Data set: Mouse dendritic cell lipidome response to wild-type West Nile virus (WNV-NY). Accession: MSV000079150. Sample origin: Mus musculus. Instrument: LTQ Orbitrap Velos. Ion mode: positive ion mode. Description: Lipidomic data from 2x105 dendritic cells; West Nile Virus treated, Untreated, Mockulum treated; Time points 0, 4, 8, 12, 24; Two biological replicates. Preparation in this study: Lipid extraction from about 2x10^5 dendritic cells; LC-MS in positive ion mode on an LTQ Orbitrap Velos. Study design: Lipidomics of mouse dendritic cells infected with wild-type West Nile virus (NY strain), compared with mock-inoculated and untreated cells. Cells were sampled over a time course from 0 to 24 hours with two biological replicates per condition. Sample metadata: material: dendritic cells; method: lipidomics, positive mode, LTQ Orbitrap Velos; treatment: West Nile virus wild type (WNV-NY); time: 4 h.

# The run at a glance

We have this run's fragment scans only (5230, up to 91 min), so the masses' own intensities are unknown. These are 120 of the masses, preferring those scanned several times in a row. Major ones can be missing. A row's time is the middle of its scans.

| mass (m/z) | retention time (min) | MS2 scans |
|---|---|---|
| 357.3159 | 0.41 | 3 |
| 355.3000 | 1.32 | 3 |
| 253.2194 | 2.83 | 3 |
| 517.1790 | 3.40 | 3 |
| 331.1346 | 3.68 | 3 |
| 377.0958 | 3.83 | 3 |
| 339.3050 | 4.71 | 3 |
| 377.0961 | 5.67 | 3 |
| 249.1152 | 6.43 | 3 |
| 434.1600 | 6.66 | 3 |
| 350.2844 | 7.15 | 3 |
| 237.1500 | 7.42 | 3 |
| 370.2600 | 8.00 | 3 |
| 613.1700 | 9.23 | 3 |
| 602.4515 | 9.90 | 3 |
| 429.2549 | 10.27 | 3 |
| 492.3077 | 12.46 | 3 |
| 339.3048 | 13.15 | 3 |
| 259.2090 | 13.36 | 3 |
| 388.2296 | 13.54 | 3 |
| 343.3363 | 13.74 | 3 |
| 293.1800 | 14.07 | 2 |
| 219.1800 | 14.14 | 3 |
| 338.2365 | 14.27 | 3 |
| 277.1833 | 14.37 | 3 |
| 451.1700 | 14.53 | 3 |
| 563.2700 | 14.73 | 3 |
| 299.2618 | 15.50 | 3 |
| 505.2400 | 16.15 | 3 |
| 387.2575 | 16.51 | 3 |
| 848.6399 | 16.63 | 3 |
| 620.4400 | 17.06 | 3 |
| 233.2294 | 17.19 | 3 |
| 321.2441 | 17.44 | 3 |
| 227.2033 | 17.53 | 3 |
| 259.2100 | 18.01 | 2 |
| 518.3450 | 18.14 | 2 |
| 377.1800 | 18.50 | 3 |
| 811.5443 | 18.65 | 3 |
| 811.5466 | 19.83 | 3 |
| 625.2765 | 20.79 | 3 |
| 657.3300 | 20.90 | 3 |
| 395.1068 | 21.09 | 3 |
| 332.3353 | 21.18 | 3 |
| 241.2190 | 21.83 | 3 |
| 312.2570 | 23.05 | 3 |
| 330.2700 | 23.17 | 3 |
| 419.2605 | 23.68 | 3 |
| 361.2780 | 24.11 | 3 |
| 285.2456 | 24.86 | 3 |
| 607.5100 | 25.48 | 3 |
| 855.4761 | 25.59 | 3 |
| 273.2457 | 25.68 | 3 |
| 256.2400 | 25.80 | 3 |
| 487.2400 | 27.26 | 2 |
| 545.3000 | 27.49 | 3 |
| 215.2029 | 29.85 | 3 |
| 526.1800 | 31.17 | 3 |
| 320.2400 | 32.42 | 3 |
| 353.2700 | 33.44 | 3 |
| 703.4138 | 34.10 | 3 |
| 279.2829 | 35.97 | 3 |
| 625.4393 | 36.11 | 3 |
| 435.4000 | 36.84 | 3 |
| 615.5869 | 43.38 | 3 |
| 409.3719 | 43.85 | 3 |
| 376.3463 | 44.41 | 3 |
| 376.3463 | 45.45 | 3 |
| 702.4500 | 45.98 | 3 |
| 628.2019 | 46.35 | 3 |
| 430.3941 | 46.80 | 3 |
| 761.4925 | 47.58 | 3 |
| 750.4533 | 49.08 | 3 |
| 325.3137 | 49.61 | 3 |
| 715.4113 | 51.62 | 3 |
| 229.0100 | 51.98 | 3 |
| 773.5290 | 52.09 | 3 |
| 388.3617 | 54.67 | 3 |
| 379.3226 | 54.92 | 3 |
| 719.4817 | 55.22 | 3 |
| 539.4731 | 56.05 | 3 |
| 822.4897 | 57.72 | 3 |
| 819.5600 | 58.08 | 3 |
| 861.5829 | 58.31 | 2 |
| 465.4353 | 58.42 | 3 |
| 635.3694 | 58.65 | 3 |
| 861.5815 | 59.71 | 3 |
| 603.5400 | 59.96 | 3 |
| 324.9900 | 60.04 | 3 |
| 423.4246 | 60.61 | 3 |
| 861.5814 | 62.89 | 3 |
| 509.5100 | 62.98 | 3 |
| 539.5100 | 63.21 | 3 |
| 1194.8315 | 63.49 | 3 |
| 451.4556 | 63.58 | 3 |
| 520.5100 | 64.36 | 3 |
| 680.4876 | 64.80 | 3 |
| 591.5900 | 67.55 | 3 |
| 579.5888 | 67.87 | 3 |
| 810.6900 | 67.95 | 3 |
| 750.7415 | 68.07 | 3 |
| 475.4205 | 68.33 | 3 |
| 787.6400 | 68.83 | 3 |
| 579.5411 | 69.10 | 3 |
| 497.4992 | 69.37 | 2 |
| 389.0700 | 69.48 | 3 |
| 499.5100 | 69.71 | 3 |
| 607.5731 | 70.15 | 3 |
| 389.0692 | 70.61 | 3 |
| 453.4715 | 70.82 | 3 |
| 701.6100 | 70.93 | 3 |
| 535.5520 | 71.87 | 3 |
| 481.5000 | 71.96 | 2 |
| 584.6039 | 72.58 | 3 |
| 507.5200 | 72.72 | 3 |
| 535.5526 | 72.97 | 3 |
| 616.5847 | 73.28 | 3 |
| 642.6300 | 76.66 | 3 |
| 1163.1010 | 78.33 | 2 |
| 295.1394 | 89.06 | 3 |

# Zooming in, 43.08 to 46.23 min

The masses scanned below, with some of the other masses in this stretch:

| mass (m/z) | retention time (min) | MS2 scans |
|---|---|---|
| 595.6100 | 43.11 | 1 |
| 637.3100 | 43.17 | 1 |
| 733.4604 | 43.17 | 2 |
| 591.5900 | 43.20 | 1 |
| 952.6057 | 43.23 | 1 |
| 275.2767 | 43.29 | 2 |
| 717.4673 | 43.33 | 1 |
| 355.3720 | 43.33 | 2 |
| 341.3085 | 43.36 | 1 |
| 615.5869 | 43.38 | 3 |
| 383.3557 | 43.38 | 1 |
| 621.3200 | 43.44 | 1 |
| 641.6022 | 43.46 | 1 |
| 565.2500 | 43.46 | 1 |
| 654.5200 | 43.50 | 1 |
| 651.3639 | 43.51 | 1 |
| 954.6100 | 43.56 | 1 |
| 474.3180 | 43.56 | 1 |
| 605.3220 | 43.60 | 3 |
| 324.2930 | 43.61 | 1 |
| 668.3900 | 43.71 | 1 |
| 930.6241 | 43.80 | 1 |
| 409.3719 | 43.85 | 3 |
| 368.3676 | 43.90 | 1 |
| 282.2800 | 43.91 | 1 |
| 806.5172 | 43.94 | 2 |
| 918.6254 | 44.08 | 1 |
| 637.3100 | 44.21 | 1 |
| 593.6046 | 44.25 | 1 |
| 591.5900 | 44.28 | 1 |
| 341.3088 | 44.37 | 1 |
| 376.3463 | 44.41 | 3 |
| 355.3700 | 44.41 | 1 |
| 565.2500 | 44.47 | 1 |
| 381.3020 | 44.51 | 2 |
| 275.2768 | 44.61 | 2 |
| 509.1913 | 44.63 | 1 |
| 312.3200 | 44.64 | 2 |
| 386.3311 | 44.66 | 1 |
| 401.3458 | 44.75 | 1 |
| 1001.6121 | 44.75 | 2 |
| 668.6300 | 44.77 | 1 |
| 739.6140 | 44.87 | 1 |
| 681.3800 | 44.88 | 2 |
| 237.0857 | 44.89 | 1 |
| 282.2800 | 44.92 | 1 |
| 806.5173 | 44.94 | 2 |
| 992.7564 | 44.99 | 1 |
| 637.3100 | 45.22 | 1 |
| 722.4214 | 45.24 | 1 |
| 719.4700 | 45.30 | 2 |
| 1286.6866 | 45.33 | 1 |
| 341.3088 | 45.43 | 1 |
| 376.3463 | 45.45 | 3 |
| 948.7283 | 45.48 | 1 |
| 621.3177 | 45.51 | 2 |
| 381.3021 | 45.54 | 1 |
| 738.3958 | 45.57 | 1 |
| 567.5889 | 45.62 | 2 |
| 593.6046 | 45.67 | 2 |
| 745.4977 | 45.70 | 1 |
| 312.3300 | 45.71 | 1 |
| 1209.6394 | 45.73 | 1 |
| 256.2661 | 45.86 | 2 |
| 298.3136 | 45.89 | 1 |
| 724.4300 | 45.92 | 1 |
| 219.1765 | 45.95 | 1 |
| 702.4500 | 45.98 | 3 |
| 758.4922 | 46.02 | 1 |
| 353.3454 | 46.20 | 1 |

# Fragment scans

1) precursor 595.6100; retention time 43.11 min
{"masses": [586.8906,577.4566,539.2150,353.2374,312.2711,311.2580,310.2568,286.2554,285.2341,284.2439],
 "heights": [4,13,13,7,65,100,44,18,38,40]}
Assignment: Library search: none. Formula candidates: C39H79O3+, score 0.50. If right, neutral C39H78O3, [M+H]+.

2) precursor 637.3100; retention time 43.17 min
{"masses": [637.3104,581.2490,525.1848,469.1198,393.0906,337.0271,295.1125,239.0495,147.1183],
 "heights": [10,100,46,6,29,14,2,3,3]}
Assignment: Tentative composition C33H51O8P2+. Class: Organic phosphoric acids and derivatives.
Peak assignments: 637.3104 precursor | 581.2490 C29H43O8P2+ loss of C4H8 | 525.1848 C25H35O8P2+ | 469.1198 C21H27O8P2+ | 393.0906 C15H23O8P2+
Chance of each structure for C33H50O8P2 [M+H]+: 17% CC(C)(C)c1ccc(OP2(=O)OCC3(CO2)COP(=O)(Oc2ccc(C(C)(C)C)cc2C(C)(C)C)OC3)c(C(C)(C)C)c1 | 83% not listed

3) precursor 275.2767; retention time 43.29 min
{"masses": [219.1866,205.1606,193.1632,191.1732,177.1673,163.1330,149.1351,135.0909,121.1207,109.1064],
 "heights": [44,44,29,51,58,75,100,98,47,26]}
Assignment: Composition C20H35+; not identified further. This scan alone may not settle the call. Some main peaks are unassigned, so the spectrum may be mixed.

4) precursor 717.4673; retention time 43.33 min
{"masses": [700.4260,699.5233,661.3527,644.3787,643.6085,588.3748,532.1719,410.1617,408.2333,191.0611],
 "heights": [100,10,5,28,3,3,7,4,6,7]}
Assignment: Tentative composition C42H61N4O6+. Another ion of the same compound would help confirm this.

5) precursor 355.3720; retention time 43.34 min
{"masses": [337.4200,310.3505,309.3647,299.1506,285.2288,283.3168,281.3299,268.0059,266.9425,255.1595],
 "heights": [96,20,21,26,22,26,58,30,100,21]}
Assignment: Reads as siloxane background ion. This scan alone may not settle the call.

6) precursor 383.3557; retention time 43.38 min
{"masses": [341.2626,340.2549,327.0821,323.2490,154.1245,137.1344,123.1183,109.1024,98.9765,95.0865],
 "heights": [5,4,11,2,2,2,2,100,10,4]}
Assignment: Tentative composition C24H47O3+. This scan alone may not settle the call.
Peak assignments: 109.1024 C8H13+ | 95.0865 C7H11+

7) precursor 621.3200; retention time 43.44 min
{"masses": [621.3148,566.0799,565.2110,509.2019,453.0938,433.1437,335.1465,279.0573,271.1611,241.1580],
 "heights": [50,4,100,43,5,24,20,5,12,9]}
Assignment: Tentative composition C33H51O7P2+. This scan alone may not settle the call. Some main peaks are unassigned, so the spectrum may be mixed.

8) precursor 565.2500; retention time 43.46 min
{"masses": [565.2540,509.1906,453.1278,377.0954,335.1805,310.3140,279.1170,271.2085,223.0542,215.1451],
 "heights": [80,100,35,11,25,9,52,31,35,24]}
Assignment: Tentative composition C29H43O7P2+.
Peak assignments: 565.2540 precursor | 509.1906 C25H35O7P2+ loss of C4H8 | 453.1278 C21H27O7P2+ | 377.0954 C15H23O7P2+ | 271.2085 C19H27O+ | 215.1451 C15H19O+

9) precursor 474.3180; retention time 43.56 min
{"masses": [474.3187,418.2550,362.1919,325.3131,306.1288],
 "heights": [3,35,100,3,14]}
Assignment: Tentative composition C28H45NO3P+. Class: Benzene and substituted derivatives.
Peak assignments: 474.3187 precursor | 418.2550 C24H37NO3P+ loss of C4H8 | 362.1919 C20H29NO3P+ | 306.1288 C16H21NO3P+
Chance of each structure for C28H44NO3P [M+H]+: 18% CC(C)(C)c1ccc(OP(N)(=O)Oc2ccc(C(C)(C)C)cc2C(C)(C)C)c(C(C)(C)C)c1 (in silico) | 82% not listed

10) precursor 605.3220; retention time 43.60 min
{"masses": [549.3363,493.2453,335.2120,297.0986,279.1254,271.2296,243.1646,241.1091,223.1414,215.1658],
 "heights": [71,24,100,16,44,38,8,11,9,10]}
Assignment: [M+H]+ of C33H50O6P2, probably Bis (2,4-di-tert-butylphenyl) pentaerythritol diphosphite, CC(C)(C)c1ccc(OP2OCC3(CO2)COP(Oc2ccc(C(C)(C)C)cc2C(C)(C)C)OC3)c(C(C)(C)C)c1. Class: Benzene and substituted derivatives. This scan alone may not settle the call.
Peak assignments: 271.2296 C16H31O3+ | 215.1658 C12H23O3+
Chance of each structure for C33H50O6P2 [M+H]+: 73% Bis (2,4-di-tert-butylphenyl) pentaerythritol diphosphite, CC(C)(C)c1ccc(OP2OCC3(CO2)COP(Oc2ccc(C(C)(C)C)cc2C(C)(C)C)OC3)c(C(C)(C)C)c1 | 27% not listed

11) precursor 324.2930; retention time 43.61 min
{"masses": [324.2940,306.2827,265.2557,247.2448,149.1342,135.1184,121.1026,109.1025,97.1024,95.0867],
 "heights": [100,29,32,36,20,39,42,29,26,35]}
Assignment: C20H38NO2+; most likely C20H37NO2 as [M+H]+. No structure assigned.
Peak assignments: 324.2940 precursor | 306.2827 C20H36NO+ loss of H2O | 265.2557 C18H33O+ loss of C2H5NO | 247.2448 C18H31+ loss of C2H7NO2 | 149.1342 C11H17+ | 135.1184 C10H15+ | 121.1026 C9H13+ | 109.1025 C8H13+ | 97.1024 C7H13+ | 95.0867 C7H11+

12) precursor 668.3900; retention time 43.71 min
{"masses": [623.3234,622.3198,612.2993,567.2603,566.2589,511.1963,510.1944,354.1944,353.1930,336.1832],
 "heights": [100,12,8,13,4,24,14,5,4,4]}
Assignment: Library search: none. Formula candidates: C31H58NO14+, score 0.19.

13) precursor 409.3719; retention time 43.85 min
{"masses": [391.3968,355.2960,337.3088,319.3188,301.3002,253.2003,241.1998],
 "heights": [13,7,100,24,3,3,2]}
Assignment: Composition C26H49O3+; not identified further. This scan alone may not settle the call.

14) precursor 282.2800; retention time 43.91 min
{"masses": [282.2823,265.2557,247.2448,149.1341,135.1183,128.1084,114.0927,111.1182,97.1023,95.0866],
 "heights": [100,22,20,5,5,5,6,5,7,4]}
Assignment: Tentatively the lipid FA 18:1 amide (C18H35NO, [M+H]+).
Peak assignments: 282.2823 precursor | 265.2557 C18H33O+ loss of NH3 | 247.2448 C18H31+ loss of H2O + NH3 | 149.1341 C11H17+ | 135.1183 C10H15+ | 128.1084 C7H14NO+ | 114.0927 C6H12NO+ | 111.1182 C8H15+ | 97.1023 C7H13+ | 95.0866 C7H11+

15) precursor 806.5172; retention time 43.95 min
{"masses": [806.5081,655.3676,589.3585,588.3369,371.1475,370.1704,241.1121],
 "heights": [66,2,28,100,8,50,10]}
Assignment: C48H69N3NaO6+; most likely C48H69N3O6 as [M+Na]+. No structure assigned. Class: Benzene and substituted derivatives. This scan alone may not settle the call.

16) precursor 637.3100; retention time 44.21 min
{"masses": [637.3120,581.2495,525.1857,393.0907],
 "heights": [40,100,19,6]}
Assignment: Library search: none. Formula candidates: C29H49O15+, score 0.33. Precursor loses C4H8 to 581.2495.

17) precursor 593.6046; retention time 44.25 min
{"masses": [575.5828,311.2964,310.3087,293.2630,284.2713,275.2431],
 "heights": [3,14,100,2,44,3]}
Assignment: Tentative composition C38H77N2O2+.

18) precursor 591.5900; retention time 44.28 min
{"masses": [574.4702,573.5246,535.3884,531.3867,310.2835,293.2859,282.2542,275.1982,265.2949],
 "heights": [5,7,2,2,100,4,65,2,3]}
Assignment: Tentative composition C38H75N2O2+. This scan alone may not settle the call. Some main peaks are unassigned, so the spectrum may be mixed.

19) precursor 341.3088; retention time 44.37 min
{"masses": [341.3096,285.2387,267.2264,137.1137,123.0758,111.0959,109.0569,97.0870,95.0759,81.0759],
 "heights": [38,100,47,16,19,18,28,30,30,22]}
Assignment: Tentative composition C21H41O3+. This scan alone may not settle the call. Some main peaks are unassigned, so the spectrum may be mixed.

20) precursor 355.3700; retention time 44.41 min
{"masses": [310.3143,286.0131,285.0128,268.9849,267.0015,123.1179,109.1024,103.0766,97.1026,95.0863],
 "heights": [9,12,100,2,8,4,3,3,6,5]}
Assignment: Reads as siloxane background ion.

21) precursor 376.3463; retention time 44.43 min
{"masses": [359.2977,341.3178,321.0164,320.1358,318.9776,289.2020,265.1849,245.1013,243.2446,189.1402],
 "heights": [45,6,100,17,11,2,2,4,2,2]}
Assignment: Tentative composition C21H46NO4+. This scan alone may not settle the call.

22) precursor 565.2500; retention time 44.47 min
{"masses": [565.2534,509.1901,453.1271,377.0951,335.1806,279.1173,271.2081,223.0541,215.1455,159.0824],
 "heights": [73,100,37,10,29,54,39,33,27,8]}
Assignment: Tentative composition C29H43O7P2+.
Peak assignments: 565.2534 precursor | 509.1901 C25H35O7P2+ loss of C4H8 | 453.1271 C21H27O7P2+ | 377.0951 C15H23O7P2+ | 271.2081 C19H27O+ | 215.1455 C15H19O+ | 159.0824 C11H11O+

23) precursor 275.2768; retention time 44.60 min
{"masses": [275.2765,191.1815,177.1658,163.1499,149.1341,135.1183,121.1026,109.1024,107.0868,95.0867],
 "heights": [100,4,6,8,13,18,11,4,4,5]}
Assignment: Composition C20H35+; not identified further. Class: Unsaturated hydrocarbons.
Peak assignments: 275.2765 precursor | 191.1815 C14H23+ loss of C6H12 | 177.1658 C13H21+ loss of C7H14 | 163.1499 C12H19+ | 149.1341 C11H17+ | 135.1183 C10H15+ | 121.1026 C9H13+ | 109.1024 C8H13+ | 107.0868 C8H11+ | 95.0867 C7H11+

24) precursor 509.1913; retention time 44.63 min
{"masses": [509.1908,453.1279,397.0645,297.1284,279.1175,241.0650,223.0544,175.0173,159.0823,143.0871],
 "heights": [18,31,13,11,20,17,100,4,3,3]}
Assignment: Reads as metal adduct ion.

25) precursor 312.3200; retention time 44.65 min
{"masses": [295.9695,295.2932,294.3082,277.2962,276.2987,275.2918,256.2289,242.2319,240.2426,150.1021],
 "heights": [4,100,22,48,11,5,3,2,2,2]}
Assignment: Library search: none. No confident formula. Precursor loses NH3 to 295.2932, H2O to 294.3082, 2 H2O to 276.2987.

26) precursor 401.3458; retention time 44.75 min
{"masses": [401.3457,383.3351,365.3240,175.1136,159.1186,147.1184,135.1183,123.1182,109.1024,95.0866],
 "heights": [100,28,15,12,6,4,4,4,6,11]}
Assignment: C27H45O2+; most likely C27H44O2 as [M+H]+. No structure assigned. Class: Steroids and steroid derivatives.
Peak assignments: 401.3457 precursor | 383.3351 C27H43O+ loss of H2O | 365.3240 C27H41+ loss of 2 H2O | 175.1136 C12H15O+ | 159.1186 C12H15+ | 147.1184 C11H15+ | 135.1183 C10H15+ | 123.1182 C9H15+ | 109.1024 C8H13+ | 95.0866 C7H11+
Chance of each structure for C27H44O2 [M+H]+: 15% CC(C)CCCC(C)C1CCC2C3CC(O)C4=CC(=O)CCC4(C)C3CCC12C | 8% CC(C)CCCC(C)C1CCC2C3CCC45OC4C(=O)CCC5(C)C3CCC12C | 7% CC(C)CCCC(C)C1CCC2C3C(O)CC4=CCC(=O)CC4(C)C3CCC12C | 70% not listed

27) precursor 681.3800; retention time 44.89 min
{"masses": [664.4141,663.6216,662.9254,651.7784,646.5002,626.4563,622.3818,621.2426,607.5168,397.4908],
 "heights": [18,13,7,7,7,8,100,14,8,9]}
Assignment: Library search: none. No confident formula.

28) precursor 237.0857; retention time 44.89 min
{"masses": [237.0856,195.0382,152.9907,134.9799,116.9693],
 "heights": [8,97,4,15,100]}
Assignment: Likely calcium adduct ion: CaC8H21O3S+.

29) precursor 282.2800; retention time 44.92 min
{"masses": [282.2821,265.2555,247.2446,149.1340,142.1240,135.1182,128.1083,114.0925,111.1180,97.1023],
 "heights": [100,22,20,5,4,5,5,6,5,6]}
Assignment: Tentatively the lipid FA 18:1 amide (C18H35NO, [M+H]+).
Peak assignments: 282.2821 precursor | 265.2555 C18H33O+ loss of NH3 | 247.2446 C18H31+ loss of H2O + NH3 | 149.1340 C11H17+ | 142.1240 C8H16NO+ | 135.1182 C10H15+ | 128.1083 C7H14NO+ | 114.0925 C6H12NO+ | 111.1180 C8H15+ | 97.1023 C7H13+

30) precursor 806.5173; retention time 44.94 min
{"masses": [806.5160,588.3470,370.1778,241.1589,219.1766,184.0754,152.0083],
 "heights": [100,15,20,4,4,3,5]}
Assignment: [M+Na]+ of C48H69N3O6; a weak lead is CC(C)Cc1cc(Cn2c(=O)n(Cc3cc(CC(C)C)c(O)c(C(C)(C)C)c3)c(=O)n(Cc3cc(CC(C)C)c(O)c(C(C)(C)C)c3)c2=O)cc(C(C)(C)C)c1O or something close to it. Class: Benzene and substituted derivatives.
Peak assignments: 806.5160 precursor | 152.0083 C3H3N3NaO3+

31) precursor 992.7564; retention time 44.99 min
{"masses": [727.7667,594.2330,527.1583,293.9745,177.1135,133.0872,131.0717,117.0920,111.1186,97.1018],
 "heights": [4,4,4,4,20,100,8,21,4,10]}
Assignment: [M+NH4]+ of C50H102O17; a weak lead is CCCCCCCCCCCCCCCCCCOCCOCCOCCOCCOCCOCCOCCOCCOCCOCCOCCOCCOCCOCCOCCOCCO or something close to it.
Peak assignments: 177.1135 C8H17O4+ | 133.0872 C6H13O3+ | 131.0717 C6H11O3+ | 117.0920 C6H13O2+ | 111.1186 C8H15+ | 97.1018 C7H13+
Chance of each structure for C50H102O17 [M+NH4]+: 30% CCCCCCCCCCCCCCCCCCOCCOCCOCCOCCOCCOCCOCCOCCOCCOCCOCCOCCOCCOCCOCCOCCO | 5% CC(C)CCCCCCCCCCCCCCCOCCOCCOCCOCCOCCOCCOCCOCCOCCOCCOCCOCCOCCOCCOCCOCCO | 65% not listed

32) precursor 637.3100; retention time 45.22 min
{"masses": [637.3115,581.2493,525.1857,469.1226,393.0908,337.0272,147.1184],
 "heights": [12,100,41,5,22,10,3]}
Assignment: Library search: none. Formula candidates: C29H49O15+, score 0.42. Precursor loses C4H8 to 581.2493.

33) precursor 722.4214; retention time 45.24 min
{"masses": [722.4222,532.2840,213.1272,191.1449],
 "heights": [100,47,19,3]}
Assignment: C42H57N3NaO6+; most likely C42H57N3O6 as [M+Na]+. No structure assigned. Class: Benzene and substituted derivatives.

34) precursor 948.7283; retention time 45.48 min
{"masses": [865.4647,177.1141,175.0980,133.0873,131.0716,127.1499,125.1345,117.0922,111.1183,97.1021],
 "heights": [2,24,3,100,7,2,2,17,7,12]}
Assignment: C48H102NO16+; most likely C48H98O16 as [M+NH4]+. No structure assigned. Class: Organooxygen compounds.
Peak assignments: 177.1141 C8H17O4+ | 133.0873 C6H13O3+ | 131.0716 C6H11O3+ | 117.0922 C6H13O2+ | 111.1183 C8H15+ | 97.1021 C7H13+

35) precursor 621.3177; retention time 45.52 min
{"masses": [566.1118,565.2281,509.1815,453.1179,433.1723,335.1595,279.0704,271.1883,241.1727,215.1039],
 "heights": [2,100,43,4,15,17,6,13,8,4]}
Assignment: Composition C33H51O7P2+; not identified further. This scan alone may not settle the call.

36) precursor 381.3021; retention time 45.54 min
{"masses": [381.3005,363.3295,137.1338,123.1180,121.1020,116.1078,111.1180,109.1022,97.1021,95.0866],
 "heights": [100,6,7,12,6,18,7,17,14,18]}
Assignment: Tentative composition C23H41O4+.
Peak assignments: 381.3005 precursor | 137.1338 C10H17+ | 123.1180 C9H15+ | 121.1020 C9H13+ | 111.1180 C8H15+ | 109.1022 C8H13+ | 97.1021 C7H13+ | 95.0866 C7H11+

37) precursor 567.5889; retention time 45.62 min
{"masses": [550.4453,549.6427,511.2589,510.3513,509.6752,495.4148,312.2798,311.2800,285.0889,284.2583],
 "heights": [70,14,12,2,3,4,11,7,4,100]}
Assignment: Tentative composition C36H75N2O2+. This scan alone may not settle the call.

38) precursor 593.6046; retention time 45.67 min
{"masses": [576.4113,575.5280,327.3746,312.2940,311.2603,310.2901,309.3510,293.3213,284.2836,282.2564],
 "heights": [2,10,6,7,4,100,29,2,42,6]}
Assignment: Likely CCCCCCCCCCCCCCCCCC(=O)NCCNC(=O)CCCCCCCCCCCCCCCCC or a close isomer (C38H76N2O2, [M+H]+). Class: Fatty Acyls. This scan alone may not settle the call.
Peak assignments: 327.3746 C21H47N2+

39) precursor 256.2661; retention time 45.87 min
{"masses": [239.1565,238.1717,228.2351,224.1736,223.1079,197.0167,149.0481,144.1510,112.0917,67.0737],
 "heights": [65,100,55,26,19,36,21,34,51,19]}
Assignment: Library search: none. No confident formula. Precursor loses C2H4 to 228.2351.

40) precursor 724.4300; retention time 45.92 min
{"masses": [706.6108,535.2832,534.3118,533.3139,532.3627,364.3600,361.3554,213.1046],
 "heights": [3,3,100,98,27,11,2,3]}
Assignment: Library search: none. No confident formula.

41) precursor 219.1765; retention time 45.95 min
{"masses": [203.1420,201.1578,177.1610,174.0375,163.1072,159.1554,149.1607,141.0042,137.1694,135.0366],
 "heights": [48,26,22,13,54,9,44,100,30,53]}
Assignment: Composition C15H23O+; not identified further. This scan alone may not settle the call. Some main peaks are unassigned, so the spectrum may be mixed.

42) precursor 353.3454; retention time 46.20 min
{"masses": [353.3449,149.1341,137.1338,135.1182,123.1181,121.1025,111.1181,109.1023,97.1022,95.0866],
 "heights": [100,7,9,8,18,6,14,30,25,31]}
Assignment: C23H45O2+; most likely C23H44O2 as [M+H]+. No structure assigned.
Peak assignments: 353.3449 precursor | 149.1341 C11H17+ | 137.1338 C10H17+ | 135.1182 C10H15+ | 123.1181 C9H15+ | 121.1025 C9H13+ | 111.1181 C8H15+ | 109.1023 C8H13+ | 97.1022 C7H13+ | 95.0866 C7H11+

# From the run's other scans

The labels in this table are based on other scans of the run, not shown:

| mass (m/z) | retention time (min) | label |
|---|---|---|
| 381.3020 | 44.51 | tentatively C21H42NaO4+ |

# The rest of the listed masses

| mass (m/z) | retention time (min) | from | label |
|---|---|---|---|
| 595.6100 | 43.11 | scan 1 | not assigned |
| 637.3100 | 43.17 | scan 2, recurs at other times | tentatively C33H51O8P2+ (perhaps background, or a peak's tail) |
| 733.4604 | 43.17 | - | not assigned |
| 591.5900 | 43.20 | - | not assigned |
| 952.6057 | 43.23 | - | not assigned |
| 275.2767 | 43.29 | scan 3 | probably C20H35+ (the spectrum may be mixed) |
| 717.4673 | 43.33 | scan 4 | tentatively C42H61N4O6+ |
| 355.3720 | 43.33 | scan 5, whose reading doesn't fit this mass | not assigned |
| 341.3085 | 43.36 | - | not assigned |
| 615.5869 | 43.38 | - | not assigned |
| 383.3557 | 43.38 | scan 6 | tentatively C24H47O3+ |
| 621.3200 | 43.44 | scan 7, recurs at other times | tentatively C33H51O7P2+ (the spectrum may be mixed) (perhaps background, or a peak's tail) |
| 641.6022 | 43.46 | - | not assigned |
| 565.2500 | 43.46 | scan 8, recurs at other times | tentatively C29H43O7P2+ (perhaps background, or a peak's tail) |
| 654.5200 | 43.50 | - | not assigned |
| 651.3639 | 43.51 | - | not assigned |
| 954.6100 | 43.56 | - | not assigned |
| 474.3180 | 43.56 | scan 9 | tentatively C28H45NO3P+ |
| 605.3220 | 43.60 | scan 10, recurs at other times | likely Bis (2,4-di-tert-butylphenyl) pentaerythritol diphosphite, C33H50O6P2 [M+H]+, usually a lab contaminant (perhaps background, or a peak's tail) |
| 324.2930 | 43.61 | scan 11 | probably C20H37NO2 [M+H]+ |
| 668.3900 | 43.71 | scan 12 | not assigned |
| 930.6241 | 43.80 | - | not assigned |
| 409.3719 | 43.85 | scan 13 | probably C26H49O3+ |
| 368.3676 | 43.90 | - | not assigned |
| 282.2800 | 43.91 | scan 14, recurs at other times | tentatively FA 18:1 amide, C18H35NO [M+H]+, usually a lab contaminant (perhaps background, or a peak's tail) |
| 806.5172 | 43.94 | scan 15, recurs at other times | probably C48H69N3O6 [M+Na]+ (perhaps background, or a peak's tail) |
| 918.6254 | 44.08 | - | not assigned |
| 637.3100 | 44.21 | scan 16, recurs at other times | not assigned (perhaps background, or a peak's tail) |
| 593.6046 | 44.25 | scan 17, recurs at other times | tentatively C38H77N2O2+ (perhaps background, or a peak's tail) |
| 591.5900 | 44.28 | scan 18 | tentatively C38H75N2O2+ (the spectrum may be mixed) |
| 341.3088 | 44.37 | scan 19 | tentatively C21H41O3+ (the spectrum may be mixed) |
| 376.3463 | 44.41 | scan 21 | tentatively C21H46NO4+ |
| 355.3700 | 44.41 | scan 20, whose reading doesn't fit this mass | not assigned |
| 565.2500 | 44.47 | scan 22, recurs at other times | tentatively C29H43O7P2+ (perhaps background, or a peak's tail) |
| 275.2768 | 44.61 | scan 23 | C20H35+ |
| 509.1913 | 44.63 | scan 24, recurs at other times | probably a metal adduct ion (perhaps background, or a peak's tail) |
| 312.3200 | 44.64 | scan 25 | not assigned |
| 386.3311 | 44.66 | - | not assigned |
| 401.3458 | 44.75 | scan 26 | probably C27H44O2 [M+H]+ |
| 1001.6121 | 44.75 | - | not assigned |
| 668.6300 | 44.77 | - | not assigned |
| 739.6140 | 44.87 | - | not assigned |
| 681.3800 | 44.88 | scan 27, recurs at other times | not assigned (perhaps background, or a peak's tail) |
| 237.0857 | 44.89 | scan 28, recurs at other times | probably a calcium adduct ion (perhaps background, or a peak's tail) |
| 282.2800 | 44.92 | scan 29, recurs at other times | tentatively FA 18:1 amide, C18H35NO [M+H]+, usually a lab contaminant (perhaps background, or a peak's tail) |
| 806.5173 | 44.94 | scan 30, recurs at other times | tentatively CC(C)Cc1cc(Cn2c(=O)n(Cc3cc(CC(C)C)c(O)c(C(C)(C)C)c3)c(=O)n(Cc3cc(CC(C)C)c(O)c(C(C)(C)C)c3)c2=O)cc(C(C)(C)C)c1O or an isomer, C48H69N3O6 [M+Na]+, usually a lab contaminant (perhaps background, or a peak's tail) |
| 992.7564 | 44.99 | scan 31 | tentatively CCCCCCCCCCCCCCCCCCOCCOCCOCCOCCOCCOCCOCCOCCOCCOCCOCCOCCOCCOCCOCCOCCO or an isomer, C50H102O17 [M+NH4]+, usually a lab contaminant |
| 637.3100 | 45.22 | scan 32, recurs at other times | not assigned (perhaps background, or a peak's tail) |
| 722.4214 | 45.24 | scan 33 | probably C42H57N3O6 [M+Na]+ |
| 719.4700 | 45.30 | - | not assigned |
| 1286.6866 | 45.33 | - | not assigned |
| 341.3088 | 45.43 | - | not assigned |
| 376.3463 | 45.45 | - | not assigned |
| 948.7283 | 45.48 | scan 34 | probably C48H98O16 [M+NH4]+ |
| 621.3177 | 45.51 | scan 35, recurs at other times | probably C33H51O7P2+ (perhaps background, or a peak's tail) |
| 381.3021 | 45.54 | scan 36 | tentatively C23H41O4+ |
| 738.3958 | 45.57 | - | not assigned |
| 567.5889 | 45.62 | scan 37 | tentatively C36H75N2O2+ |
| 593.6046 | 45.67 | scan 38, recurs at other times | likely CCCCCCCCCCCCCCCCCC(=O)NCCNC(=O)CCCCCCCCCCCCCCCCC or an isomer, C38H76N2O2 [M+H]+, usually a lab contaminant (perhaps background, or a peak's tail) |
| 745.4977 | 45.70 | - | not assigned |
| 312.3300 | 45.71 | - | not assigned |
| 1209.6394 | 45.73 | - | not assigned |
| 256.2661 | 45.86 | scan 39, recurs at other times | not assigned (perhaps background, or a peak's tail) |
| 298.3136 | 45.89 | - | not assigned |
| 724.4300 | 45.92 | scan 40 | not assigned |
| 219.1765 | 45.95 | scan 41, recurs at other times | probably C15H23O+ (the spectrum may be mixed) (perhaps background, or a peak's tail) |
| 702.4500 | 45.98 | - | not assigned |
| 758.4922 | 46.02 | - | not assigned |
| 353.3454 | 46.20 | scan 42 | probably C23H44O2 [M+H]+ |